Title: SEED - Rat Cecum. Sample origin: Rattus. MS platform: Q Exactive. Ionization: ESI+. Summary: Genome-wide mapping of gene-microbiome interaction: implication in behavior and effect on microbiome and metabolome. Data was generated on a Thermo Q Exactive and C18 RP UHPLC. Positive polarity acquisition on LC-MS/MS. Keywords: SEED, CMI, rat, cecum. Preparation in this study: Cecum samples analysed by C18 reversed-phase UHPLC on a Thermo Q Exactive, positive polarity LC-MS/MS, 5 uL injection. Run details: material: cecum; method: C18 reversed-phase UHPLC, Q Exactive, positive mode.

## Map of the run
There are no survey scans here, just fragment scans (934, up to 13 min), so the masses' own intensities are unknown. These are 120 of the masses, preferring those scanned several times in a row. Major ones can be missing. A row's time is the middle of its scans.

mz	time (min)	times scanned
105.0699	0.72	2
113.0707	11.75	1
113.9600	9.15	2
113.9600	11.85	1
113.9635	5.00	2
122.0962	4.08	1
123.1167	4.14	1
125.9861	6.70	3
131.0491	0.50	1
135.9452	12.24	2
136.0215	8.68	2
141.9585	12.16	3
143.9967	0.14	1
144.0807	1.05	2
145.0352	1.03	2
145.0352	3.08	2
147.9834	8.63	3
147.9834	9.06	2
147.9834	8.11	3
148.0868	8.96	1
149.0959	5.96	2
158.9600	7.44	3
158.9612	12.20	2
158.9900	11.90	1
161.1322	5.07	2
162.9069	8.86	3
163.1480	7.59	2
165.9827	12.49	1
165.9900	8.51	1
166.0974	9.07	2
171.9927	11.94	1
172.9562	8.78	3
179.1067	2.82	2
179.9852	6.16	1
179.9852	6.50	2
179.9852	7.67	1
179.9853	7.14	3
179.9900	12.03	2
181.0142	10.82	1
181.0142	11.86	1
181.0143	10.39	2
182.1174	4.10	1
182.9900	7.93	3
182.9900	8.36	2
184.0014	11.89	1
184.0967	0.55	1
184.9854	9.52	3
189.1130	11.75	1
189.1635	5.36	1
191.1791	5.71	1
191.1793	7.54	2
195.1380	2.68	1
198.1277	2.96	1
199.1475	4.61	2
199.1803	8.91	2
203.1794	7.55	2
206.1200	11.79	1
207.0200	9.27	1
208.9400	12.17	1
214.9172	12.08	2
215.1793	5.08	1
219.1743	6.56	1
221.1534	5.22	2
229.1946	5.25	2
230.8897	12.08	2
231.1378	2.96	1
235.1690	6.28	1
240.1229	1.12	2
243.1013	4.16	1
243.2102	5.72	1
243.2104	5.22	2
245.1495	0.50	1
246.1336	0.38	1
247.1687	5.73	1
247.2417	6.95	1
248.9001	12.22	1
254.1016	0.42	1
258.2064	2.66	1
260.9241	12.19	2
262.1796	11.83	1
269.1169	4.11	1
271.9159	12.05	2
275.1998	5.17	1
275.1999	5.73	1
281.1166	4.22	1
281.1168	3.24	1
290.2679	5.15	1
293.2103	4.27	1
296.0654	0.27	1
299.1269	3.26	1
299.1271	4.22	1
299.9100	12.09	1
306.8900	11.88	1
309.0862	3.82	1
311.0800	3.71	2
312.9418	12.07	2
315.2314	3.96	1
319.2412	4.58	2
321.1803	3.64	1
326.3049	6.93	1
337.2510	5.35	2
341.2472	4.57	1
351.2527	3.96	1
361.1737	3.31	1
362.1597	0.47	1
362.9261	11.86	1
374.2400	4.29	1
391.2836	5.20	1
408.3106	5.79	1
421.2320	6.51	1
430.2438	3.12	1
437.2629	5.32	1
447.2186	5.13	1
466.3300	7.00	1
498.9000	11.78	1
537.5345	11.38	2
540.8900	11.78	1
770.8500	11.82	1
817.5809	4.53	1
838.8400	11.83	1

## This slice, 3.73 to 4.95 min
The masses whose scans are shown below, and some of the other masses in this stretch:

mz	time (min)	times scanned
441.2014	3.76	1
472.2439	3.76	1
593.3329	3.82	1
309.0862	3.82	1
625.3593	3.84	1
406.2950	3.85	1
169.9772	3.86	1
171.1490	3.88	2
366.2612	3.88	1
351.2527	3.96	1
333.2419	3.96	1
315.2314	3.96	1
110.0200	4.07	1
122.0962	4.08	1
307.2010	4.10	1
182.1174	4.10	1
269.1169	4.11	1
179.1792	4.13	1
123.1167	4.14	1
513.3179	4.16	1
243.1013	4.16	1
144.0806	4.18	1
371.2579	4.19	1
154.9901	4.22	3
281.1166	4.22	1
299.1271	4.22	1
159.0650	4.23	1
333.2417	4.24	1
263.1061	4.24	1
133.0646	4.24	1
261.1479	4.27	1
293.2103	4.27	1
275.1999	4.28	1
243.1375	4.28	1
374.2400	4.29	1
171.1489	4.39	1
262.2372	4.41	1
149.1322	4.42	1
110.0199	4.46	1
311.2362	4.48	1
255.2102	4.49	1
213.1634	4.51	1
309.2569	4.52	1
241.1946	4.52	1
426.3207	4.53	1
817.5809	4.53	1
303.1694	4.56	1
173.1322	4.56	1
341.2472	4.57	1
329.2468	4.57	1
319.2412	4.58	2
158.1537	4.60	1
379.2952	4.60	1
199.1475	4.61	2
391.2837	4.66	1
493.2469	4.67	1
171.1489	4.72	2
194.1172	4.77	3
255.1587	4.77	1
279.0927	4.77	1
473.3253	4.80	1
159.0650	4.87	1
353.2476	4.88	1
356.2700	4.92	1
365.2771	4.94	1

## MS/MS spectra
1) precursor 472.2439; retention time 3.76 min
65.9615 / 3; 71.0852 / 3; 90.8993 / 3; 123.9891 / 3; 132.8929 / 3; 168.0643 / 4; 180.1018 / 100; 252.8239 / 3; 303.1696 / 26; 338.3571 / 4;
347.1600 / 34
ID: Tentative formulas, best first: C25H34N3O6+, score 0.16.

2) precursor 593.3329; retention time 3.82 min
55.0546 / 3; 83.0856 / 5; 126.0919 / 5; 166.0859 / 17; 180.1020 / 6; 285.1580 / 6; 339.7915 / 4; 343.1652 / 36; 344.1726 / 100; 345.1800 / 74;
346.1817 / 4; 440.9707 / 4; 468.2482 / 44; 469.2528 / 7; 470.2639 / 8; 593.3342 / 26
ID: [M+H]+ of C33H44N4O6; best candidate, uncertain: Urobilinogen, CCC1=C(C)C(Cc2[nH]c(Cc3[nH]c(CC4NC(=O)C(C)=C4CC)c(C)c3CCC(=O)O)c(CCC(=O)O)c2C)NC1=O.
Chance of each structure for C33H44N4O6 [M+H]+:
- Urobilinogen, CCC1=C(C)C(Cc2[nH]c(Cc3[nH]c(CC4NC(=O)C(C)=C4CC)c(C)c3CCC(=O)O)c(CCC(=O)O)c2C)NC1=O, p=0.51
- not listed, p=0.49
Fragment ions:
- 83.0856: C6H11+
- 126.0919: C7H12NO+
- 166.0859: C9H12NO2+
- 180.1020: C10H14NO2+
- 343.1652: C19H23N2O4+
- 344.1726: C19H24N2O4+•
- 345.1800: C19H25N2O4+
- 468.2482: C26H34N3O5+
- 470.2639: C26H36N3O5+
- 593.3342: precursor

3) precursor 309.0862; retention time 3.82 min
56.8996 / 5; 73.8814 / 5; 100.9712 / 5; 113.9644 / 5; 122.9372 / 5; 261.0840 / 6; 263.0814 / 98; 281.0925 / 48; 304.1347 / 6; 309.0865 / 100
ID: [M+H]+ of C17H12N2O4; best candidate, uncertain: Flazin, O=C(O)c1cc2c([nH]c3ccccc32)c(-c2ccc(CO)o2)n1.
Chance of each structure for C17H12N2O4 [M+H]+:
- Flazin, O=C(O)c1cc2c([nH]c3ccccc32)c(-c2ccc(CO)o2)n1, p=0.70
- 3-amino-5-[(1,4-dioxonaphthalen-2-yl)amino]benzoic acid, Nc1cc(NC2=CC(=O)c3ccccc3C2=O)cc(C(=O)O)c1, p=0.04
- not listed, p=0.26
Fragment ions:
- 263.0814: C16H11N2O2+
- 281.0925: C16H13N2O3+
- 309.0865: precursor

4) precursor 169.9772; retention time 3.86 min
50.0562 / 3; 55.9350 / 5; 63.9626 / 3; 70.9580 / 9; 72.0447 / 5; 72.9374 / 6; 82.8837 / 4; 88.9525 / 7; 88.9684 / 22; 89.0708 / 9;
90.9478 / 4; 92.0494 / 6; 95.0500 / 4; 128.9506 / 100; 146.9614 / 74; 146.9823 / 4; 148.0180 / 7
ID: Likely inorganic or metal-containing ion.

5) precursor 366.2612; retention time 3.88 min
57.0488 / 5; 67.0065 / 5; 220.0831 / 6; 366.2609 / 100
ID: Composition C19H37NNaO4+; not identified further. A better scan would help confirm this.

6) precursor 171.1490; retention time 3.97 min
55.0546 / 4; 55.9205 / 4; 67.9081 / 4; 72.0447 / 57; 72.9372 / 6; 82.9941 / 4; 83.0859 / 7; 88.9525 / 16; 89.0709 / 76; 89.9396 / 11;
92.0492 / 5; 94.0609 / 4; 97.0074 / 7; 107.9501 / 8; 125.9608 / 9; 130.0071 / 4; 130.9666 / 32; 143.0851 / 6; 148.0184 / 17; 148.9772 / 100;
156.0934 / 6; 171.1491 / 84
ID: Ion formula probably C9H19N2O+.

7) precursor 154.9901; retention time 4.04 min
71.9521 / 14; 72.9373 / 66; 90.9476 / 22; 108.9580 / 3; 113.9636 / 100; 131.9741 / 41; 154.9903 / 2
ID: Likely inorganic or metal-containing ion.

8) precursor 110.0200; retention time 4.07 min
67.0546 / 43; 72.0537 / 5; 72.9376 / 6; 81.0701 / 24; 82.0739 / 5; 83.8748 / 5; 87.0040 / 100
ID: Likely inorganic or metal-containing ion. A better scan would help confirm this.

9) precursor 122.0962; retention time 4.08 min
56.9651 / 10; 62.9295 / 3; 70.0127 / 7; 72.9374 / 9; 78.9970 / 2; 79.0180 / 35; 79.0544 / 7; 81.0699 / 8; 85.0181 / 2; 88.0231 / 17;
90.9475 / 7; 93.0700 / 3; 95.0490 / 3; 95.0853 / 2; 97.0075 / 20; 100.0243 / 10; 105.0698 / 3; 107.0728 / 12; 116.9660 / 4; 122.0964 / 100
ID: C8H12N+; most likely C8H11N as [M+H]+. No structure assigned.

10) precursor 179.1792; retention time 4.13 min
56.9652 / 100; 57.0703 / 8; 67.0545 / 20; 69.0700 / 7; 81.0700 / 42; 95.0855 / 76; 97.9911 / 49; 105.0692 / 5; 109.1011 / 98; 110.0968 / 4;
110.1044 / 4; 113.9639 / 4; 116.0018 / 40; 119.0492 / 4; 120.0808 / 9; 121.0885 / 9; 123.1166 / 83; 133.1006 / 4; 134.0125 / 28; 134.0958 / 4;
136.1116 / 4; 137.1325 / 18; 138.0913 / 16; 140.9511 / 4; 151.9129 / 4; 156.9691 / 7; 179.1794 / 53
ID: Composition C13H23+; not identified further.
Fragment ions:
- 57.0703: C4H9+
- 67.0545: C5H7+
- 69.0700: C5H9+
- 81.0700: C6H9+
- 95.0855: C7H11+
- 109.1011: C8H13+
- 123.1166: C9H15+
- 137.1325: C10H17+
- 179.1794: precursor

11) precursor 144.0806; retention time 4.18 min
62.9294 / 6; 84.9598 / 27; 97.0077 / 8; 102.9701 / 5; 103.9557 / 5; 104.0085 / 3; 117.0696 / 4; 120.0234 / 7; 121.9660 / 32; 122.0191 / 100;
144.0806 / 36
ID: Likely inorganic or metal-containing ion. A better scan would help confirm this.

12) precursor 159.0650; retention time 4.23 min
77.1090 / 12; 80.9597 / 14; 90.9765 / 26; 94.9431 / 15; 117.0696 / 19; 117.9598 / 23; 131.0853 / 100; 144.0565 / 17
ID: Ion formula probably C7H11O4+. A better scan would help confirm this.

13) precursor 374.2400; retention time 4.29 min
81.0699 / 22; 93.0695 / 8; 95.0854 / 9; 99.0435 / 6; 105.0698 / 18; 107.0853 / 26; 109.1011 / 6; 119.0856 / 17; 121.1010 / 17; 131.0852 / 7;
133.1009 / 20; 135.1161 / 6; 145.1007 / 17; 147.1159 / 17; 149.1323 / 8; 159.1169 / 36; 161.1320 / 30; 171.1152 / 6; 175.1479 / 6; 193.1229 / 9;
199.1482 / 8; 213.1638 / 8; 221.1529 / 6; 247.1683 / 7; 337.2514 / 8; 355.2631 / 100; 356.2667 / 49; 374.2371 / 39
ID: Fragments with one fitting formula: 161.1320 C12H17+, 159.1169 C12H15+, 149.1323 C11H17+, 145.1007 C11H13+, 135.1161 C10H15+, 133.1009 C10H13+, 131.0852 C10H11+, 121.1010 C9H13+, 119.0856 C9H11+, 109.1011 C8H13+, 107.0853 C8H11+, 105.0698 C8H9+, 95.0854 C7H11+, 93.0695 C7H9+, 81.0699 C6H9+.

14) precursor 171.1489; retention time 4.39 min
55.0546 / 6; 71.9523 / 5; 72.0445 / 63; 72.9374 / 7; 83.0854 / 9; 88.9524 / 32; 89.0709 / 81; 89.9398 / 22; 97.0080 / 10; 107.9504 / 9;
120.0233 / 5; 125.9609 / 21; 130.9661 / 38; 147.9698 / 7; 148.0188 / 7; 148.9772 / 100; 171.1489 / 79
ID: Ion formula probably C9H19N2O+.

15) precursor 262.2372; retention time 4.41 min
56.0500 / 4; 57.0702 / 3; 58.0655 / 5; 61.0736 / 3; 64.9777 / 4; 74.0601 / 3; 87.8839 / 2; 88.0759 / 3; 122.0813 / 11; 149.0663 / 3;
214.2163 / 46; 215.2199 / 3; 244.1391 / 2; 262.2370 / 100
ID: [M+H]+ of C14H31NO3; a weak lead is N,N-bis(2-hydroxyethyl)decan-1-amine oxide, CCCCCCCCCC[N+]([O-])(CCO)CCO or something close to it.
Fragment ions:
- 56.0500: C3H6N+
- 57.0702: C4H9+
- 58.0655: C3H8N+
- 74.0601: C3H8NO+
- 88.0759: C4H10NO+
- 122.0813: C4H12NO3+
- 214.2163: C13H28NO+
- 262.2370: precursor

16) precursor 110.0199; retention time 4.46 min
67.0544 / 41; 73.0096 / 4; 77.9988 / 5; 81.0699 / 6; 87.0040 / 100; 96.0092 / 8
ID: Likely inorganic or metal-containing ion. A better scan would help confirm this.

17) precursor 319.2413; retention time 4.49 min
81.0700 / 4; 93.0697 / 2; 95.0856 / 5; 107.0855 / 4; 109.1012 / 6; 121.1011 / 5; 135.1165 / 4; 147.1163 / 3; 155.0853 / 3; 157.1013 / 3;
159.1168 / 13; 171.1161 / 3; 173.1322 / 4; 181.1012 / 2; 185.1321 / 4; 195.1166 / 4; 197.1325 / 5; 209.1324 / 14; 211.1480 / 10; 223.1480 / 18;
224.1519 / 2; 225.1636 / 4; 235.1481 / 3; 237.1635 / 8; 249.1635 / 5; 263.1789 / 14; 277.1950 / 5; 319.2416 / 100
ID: Ion formula probably C24H31+.
Fragment ions:
- 81.0700: C6H9+
- 93.0697: C7H9+
- 95.0856: C7H11+
- 107.0855: C8H11+
- 109.1012: C8H13+
- 121.1011: C9H13+
- 135.1165: C10H15+
- 147.1163: C11H15+
- 155.0853: C12H11+
- 157.1013: C12H13+
- 159.1168: C12H15+
- 171.1161: C13H15+
- 173.1322: C13H17+
- 181.1012: C14H13+
- 185.1321: C14H17+
- 195.1166: C15H15+
- 197.1325: C15H17+
- 209.1324: C16H17+
- 211.1480: C16H19+
- 223.1480: C17H19+
- 225.1636: C17H21+
- 235.1481: C18H19+
- 237.1635: C18H21+
- 249.1635: C19H21+
- 263.1789: C20H23+
- 277.1950: C21H25+
- 319.2416: precursor

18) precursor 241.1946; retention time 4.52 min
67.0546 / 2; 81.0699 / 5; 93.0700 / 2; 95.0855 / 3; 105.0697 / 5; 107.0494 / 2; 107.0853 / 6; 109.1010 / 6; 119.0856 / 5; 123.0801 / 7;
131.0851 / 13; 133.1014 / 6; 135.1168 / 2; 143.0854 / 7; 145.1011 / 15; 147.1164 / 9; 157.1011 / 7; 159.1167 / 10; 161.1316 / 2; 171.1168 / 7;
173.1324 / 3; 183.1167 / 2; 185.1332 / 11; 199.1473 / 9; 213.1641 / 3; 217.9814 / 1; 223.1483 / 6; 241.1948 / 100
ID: C18H25+; most likely C18H28O2 as [M+H-2H2O]+. No structure assigned.
Chance of each structure:
- 19 norandrosterone, CC12CCC3C4CCC(O)CC4CCC3C1CCC2=O as [M+H-2H2O]+, p=0.26
- CC1=C2CCC3C4=C(CCC3C2CC1)CC(O)CC4 as [M+H-H2O]+, p=0.08
- CC12CCC3C4=C(CCCC4)CCC3C1CCC2=O as [M+H-H2O]+, p=0.03
- not listed, p=0.63
Fragment ions:
- 67.0546: C5H7+
- 81.0699: C6H9+
- 93.0700: C7H9+
- 95.0855: C7H11+
- 105.0697: C8H9+
- 107.0853: C8H11+
- 109.1010: C8H13+
- 119.0856: C9H11+
- 131.0851: C10H11+
- 133.1014: C10H13+
- 135.1168: C10H15+
- 143.0854: C11H11+
- 145.1011: C11H13+
- 147.1164: C11H15+
- 157.1011: C12H13+
- 159.1167: C12H15+
- 161.1316: C12H17+
- 171.1168: C13H15+
- 173.1324: C13H17+
- 183.1167: C14H15+
- 185.1332: C14H17+
- 199.1473: C15H19+
- 213.1641: C16H21+
- 241.1948: precursor

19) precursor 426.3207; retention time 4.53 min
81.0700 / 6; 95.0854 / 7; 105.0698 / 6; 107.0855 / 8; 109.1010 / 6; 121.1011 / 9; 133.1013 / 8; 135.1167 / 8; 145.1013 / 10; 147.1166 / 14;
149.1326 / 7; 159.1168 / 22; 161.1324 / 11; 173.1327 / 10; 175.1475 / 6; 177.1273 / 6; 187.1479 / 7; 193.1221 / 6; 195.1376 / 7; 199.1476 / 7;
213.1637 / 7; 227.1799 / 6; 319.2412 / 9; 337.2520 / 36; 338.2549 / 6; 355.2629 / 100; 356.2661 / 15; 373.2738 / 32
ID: Likely Muricholic acid, CC(CCC(=O)O)C1CCC2C3C(O)C(O)C4CC(O)CCC4(C)C3CCC12C (C24H40O5, [M+NH4]+).
Chance of each structure for C24H40O5 [M+NH4]+:
- Muricholic acid, CC(CCC(=O)O)C1CCC2C3C(O)C(O)C4CC(O)CCC4(C)C3CCC12C, p=0.73
- CC(CCC(=O)O)C1CCC2C3C(O)CC4CC(O)CCC4(C)C3C(O)CC12C, p=0.05
- not listed, p=0.22
Fragment ions:
- 81.0700: C6H9+
- 95.0854: C7H11+
- 105.0698: C8H9+
- 107.0855: C8H11+
- 109.1010: C8H13+
- 121.1011: C9H13+
- 133.1013: C10H13+
- 135.1167: C10H15+
- 145.1013: C11H13+
- 147.1166: C11H15+
- 149.1326: C11H17+
- 159.1168: C12H15+
- 161.1324: C12H17+
- 173.1327: C13H17+
- 175.1475: C13H19+
- 177.1273: C12H17O+
- 187.1479: C14H19+
- 193.1221: C12H17O2+
- 195.1376: C12H19O2+
- 199.1476: C15H19+
- 213.1637: C16H21+
- 227.1799: C17H23+
- 337.2520: C24H33O+
- 355.2629: C24H35O2+
- 373.2738: C24H37O3+

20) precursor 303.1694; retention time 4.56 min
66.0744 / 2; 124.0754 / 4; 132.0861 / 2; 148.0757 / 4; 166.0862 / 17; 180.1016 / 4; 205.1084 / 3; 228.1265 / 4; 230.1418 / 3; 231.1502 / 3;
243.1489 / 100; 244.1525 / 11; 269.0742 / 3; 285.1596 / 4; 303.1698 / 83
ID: [M+H]+ of C17H22N2O3; a weak lead is CCC1=C(C)C(=O)NC1=Cc1[nH]c(C)c(CCC(=O)O)c1C or something close to it.
Chance of each structure for C17H22N2O3 [M+H]+:
- CCC1=C(C)C(=O)NC1=Cc1[nH]c(C)c(CCC(=O)O)c1C, p=0.29
- CCC1=C(CC)C(=Cc2[nH]cc(CCC(=O)O)c2C)NC1=O, p=0.05
- CCC1=C(C)C(=O)NC1=Cc1cc(C)c(CCCC(=O)O)[nH]1, p=0.04
- not listed, p=0.62
Fragment ions:
- 124.0754: C7H10NO+
- 166.0862: C9H12NO2+
- 243.1489: C15H19N2O+
- 285.1596: C17H21N2O2+
- 303.1698: precursor

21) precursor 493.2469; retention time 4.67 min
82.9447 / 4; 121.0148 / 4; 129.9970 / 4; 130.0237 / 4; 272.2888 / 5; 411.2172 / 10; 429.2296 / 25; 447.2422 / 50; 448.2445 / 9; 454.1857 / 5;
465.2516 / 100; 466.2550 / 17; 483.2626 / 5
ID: Neutral losses: CO to 465.2516, CH2O2 to 447.2422, CH2O2 + H2O to 429.2296.

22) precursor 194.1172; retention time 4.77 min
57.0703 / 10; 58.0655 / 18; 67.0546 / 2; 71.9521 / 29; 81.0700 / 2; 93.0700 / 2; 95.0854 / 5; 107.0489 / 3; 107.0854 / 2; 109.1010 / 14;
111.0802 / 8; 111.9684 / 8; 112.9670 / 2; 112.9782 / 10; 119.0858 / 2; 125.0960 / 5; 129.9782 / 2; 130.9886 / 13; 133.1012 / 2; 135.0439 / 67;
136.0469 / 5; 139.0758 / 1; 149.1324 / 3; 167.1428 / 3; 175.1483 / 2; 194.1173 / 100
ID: C11H16NO2+; most likely C11H16NO2 as [M]+. No structure assigned.
Chance of each structure for C11H16NO2 [M]+:
- (4-carboxyphenyl)methyl-trimethylazanium, C[N+](C)(C)Cc1ccc(C(=O)O)cc1, p=0.46
- not listed, p=0.54
Fragment ions:
- 57.0703: C4H9+
- 58.0655: C3H8N+
- 95.0854: C7H11+
- 109.1010: C8H13+
- 111.0802: C7H11O+
- 125.0960: C8H13O+
- 135.0439: C8H7O2+
- 194.1173: precursor

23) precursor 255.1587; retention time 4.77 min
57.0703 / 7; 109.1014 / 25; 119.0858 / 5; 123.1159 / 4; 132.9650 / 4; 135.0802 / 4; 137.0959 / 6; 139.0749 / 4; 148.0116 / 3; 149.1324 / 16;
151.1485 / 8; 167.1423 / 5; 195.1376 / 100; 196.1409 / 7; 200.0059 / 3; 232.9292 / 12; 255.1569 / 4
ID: C14H23O4+; most likely C14H22O4 as [M+H]+. No structure assigned.
Fragment ions:
- 57.0703: C4H9+
- 109.1014: C8H13+
- 119.0858: C9H11+
- 137.0959: C9H13O+
- 139.0749: C8H11O2+
- 149.1324: C11H17+
- 151.1485: C11H19+
- 167.1423: C11H19O+
- 195.1376: C12H19O2+
- 255.1569: precursor

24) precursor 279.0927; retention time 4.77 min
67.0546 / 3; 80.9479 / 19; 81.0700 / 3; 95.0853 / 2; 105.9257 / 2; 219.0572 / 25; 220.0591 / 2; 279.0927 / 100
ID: Ion formula probably C18H16OP+.

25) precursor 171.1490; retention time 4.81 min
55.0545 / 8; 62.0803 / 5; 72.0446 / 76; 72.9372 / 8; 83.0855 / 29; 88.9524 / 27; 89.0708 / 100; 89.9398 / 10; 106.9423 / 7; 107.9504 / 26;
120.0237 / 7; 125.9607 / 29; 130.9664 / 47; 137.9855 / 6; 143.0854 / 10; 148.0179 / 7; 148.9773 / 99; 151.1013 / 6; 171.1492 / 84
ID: [M+H]+ of C9H18N2O; best candidate, uncertain: 3-Cyclohexyl-1,1-dimethylurea, CN(C)C(=O)NC1CCCCC1.

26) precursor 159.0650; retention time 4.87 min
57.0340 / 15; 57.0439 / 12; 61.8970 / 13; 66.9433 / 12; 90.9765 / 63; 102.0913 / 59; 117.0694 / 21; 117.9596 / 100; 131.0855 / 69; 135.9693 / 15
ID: Likely inorganic or metal-containing ion. A better scan would help confirm this.

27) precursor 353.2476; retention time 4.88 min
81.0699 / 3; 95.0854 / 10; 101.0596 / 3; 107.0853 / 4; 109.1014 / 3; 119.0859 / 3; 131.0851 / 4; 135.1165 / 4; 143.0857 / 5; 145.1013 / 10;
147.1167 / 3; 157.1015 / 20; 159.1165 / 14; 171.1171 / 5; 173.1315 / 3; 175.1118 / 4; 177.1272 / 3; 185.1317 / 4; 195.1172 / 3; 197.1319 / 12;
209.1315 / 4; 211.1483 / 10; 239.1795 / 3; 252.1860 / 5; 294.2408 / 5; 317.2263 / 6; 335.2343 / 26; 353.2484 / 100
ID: Composition C24H33O2+; not identified further.
Fragment ions:
- 81.0699: C6H9+
- 95.0854: C7H11+
- 101.0596: C5H9O2+
- 107.0853: C8H11+
- 109.1014: C8H13+
- 119.0859: C9H11+
- 131.0851: C10H11+
- 135.1165: C10H15+
- 143.0857: C11H11+
- 145.1013: C11H13+
- 147.1167: C11H15+
- 157.1015: C12H13+
- 159.1165: C12H15+
- 171.1171: C13H15+
- 173.1315: C13H17+
- 175.1118: C12H15O+
- 177.1272: C12H17O+
- 185.1317: C14H17+
- 195.1172: C15H15+
- 197.1319: C15H17+
- 209.1315: C16H17+
- 211.1483: C16H19+
- 239.1795: C18H23+
- 252.1860: C19H24+•
- 317.2263: C24H29+
- 353.2484: precursor

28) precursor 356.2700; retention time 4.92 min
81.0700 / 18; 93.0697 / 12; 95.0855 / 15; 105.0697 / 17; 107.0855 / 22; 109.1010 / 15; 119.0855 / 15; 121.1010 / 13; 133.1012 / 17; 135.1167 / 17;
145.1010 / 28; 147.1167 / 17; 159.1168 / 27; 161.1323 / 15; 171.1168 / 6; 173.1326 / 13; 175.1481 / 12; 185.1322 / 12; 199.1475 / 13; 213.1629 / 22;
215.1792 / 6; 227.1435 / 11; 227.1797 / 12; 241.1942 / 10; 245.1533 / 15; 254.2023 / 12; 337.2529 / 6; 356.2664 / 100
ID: Fragments with one fitting formula: 173.1326 C13H17+, 171.1168 C13H15+, 161.1323 C12H17+, 159.1168 C12H15+, 147.1167 C11H15+, 145.1010 C11H13+, 135.1167 C10H15+, 133.1012 C10H13+, 121.1010 C9H13+, 119.0855 C9H11+, 109.1010 C8H13+, 107.0855 C8H11+, 105.0697 C8H9+, 95.0855 C7H11+, 93.0697 C7H9+, 81.0700 C6H9+. Tentative formulas, best first: C22H34N3O+, score 0.09.

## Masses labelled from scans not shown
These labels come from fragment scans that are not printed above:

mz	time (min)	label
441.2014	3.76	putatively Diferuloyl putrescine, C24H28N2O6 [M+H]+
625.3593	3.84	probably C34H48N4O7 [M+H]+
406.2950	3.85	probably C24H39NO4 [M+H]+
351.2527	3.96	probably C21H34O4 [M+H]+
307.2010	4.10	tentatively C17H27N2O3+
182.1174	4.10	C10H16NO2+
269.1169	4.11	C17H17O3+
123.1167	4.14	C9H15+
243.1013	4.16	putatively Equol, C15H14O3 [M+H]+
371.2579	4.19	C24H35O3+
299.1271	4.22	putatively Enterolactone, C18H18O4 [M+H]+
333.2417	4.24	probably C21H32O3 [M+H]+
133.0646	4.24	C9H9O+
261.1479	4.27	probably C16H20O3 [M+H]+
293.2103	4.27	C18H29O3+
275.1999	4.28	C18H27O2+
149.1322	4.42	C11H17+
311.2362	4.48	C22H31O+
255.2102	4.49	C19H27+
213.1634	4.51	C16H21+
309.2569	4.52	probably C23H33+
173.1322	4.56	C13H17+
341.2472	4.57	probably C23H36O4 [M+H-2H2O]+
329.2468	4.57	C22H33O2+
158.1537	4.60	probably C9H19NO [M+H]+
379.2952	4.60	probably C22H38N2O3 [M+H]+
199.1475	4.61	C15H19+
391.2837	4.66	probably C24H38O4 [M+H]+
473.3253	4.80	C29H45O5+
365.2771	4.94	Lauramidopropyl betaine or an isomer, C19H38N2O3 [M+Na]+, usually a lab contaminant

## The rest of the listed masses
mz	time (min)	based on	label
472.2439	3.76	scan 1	not assigned
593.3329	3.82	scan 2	tentatively Urobilinogen, C33H44N4O6 [M+H]+
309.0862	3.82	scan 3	tentatively Flazin, C17H12N2O4 [M+H]+
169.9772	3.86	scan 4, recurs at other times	probably an inorganic or metal-containing ion (perhaps background, or a peak's tail)
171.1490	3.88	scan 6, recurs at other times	tentatively C9H19N2O+ (perhaps background, or a peak's tail)
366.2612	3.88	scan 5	probably C19H37NNaO4+
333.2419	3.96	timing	probably [M+H-H2O]+ of the molecule that gives 351.2527 (C21H34O4)
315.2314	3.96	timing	probably [M+H-2H2O]+ of the molecule that gives 351.2527 (C21H34O4)
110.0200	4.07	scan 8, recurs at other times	probably an inorganic or metal-containing ion (perhaps background, or a peak's tail)
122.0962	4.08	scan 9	probably C8H11N [M+H]+
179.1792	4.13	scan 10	C13H23+
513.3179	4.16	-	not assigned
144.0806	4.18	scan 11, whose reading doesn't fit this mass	not assigned
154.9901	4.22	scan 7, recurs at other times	probably an inorganic or metal-containing ion (perhaps background, or a peak's tail)
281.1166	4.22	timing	probably [M+H-H2O]+ of the molecule that gives 299.1271 (putatively Enterolactone)
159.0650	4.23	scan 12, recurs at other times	tentatively C7H11O4+ (perhaps background, or a peak's tail)
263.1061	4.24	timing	probably [M+H-2H2O]+ of the molecule that gives 299.1271 (putatively Enterolactone)
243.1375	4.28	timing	probably [M+H-H2O]+ of the molecule that gives 261.1479 (C16H20O3)
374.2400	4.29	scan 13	not assigned
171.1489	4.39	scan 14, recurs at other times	tentatively C9H19N2O+ (perhaps background, or a peak's tail)
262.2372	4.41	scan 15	tentatively N,N-bis(2-hydroxyethyl)decan-1-amine oxide or an isomer, C14H31NO3 [M+H]+, usually a lab contaminant
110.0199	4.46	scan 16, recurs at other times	probably an inorganic or metal-containing ion (perhaps background, or a peak's tail)
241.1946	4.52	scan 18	probably C18H28O2 [M+H-2H2O]+
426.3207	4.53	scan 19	likely Muricholic acid, C24H40O5 [M+NH4]+
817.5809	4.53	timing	probably [2M+H]+ of the molecule that gives 426.3207 (likely Muricholic acid)
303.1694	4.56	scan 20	tentatively CCC1=C(C)C(=O)NC1=Cc1[nH]c(C)c(CCC(=O)O)c1C or an isomer, C17H22N2O3 [M+H]+
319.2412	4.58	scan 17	tentatively C24H31+
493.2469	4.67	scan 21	not assigned
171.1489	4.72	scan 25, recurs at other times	tentatively 3-Cyclohexyl-1,1-dimethylurea, C9H18N2O [M+H]+ (perhaps background, or a peak's tail)
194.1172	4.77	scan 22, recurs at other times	probably C11H16NO2 [M]+ (perhaps background, or a peak's tail)
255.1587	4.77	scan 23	probably C14H22O4 [M+H]+
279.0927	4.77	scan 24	tentatively C18H16OP+
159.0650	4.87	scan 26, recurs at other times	probably an inorganic or metal-containing ion (perhaps background, or a peak's tail)
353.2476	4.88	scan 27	C24H33O2+
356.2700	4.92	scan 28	not assigned

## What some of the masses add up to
- At 3.96 min, 3 masses probably come from one molecule, C21H34O4: 351.2527 [M+H]+, 333.2419 [M+H-H2O]+ and 315.2314 [M+H-2H2O]+.
- At 4.22 min, 3 masses probably come from one molecule, putatively Enterolactone (C18H18O4): 299.1271 [M+H]+, 281.1166 [M+H-H2O]+ and 263.1061 [M+H-2H2O]+.
- At 4.27 min, 2 masses probably come from one molecule, C16H20O3: 261.1479 [M+H]+ and 243.1375 [M+H-H2O]+.
- At 4.53 min, 2 masses probably come from one molecule, likely Muricholic acid (C24H40O5): 426.3207 [M+NH4]+ and 817.5809 [2M+H]+.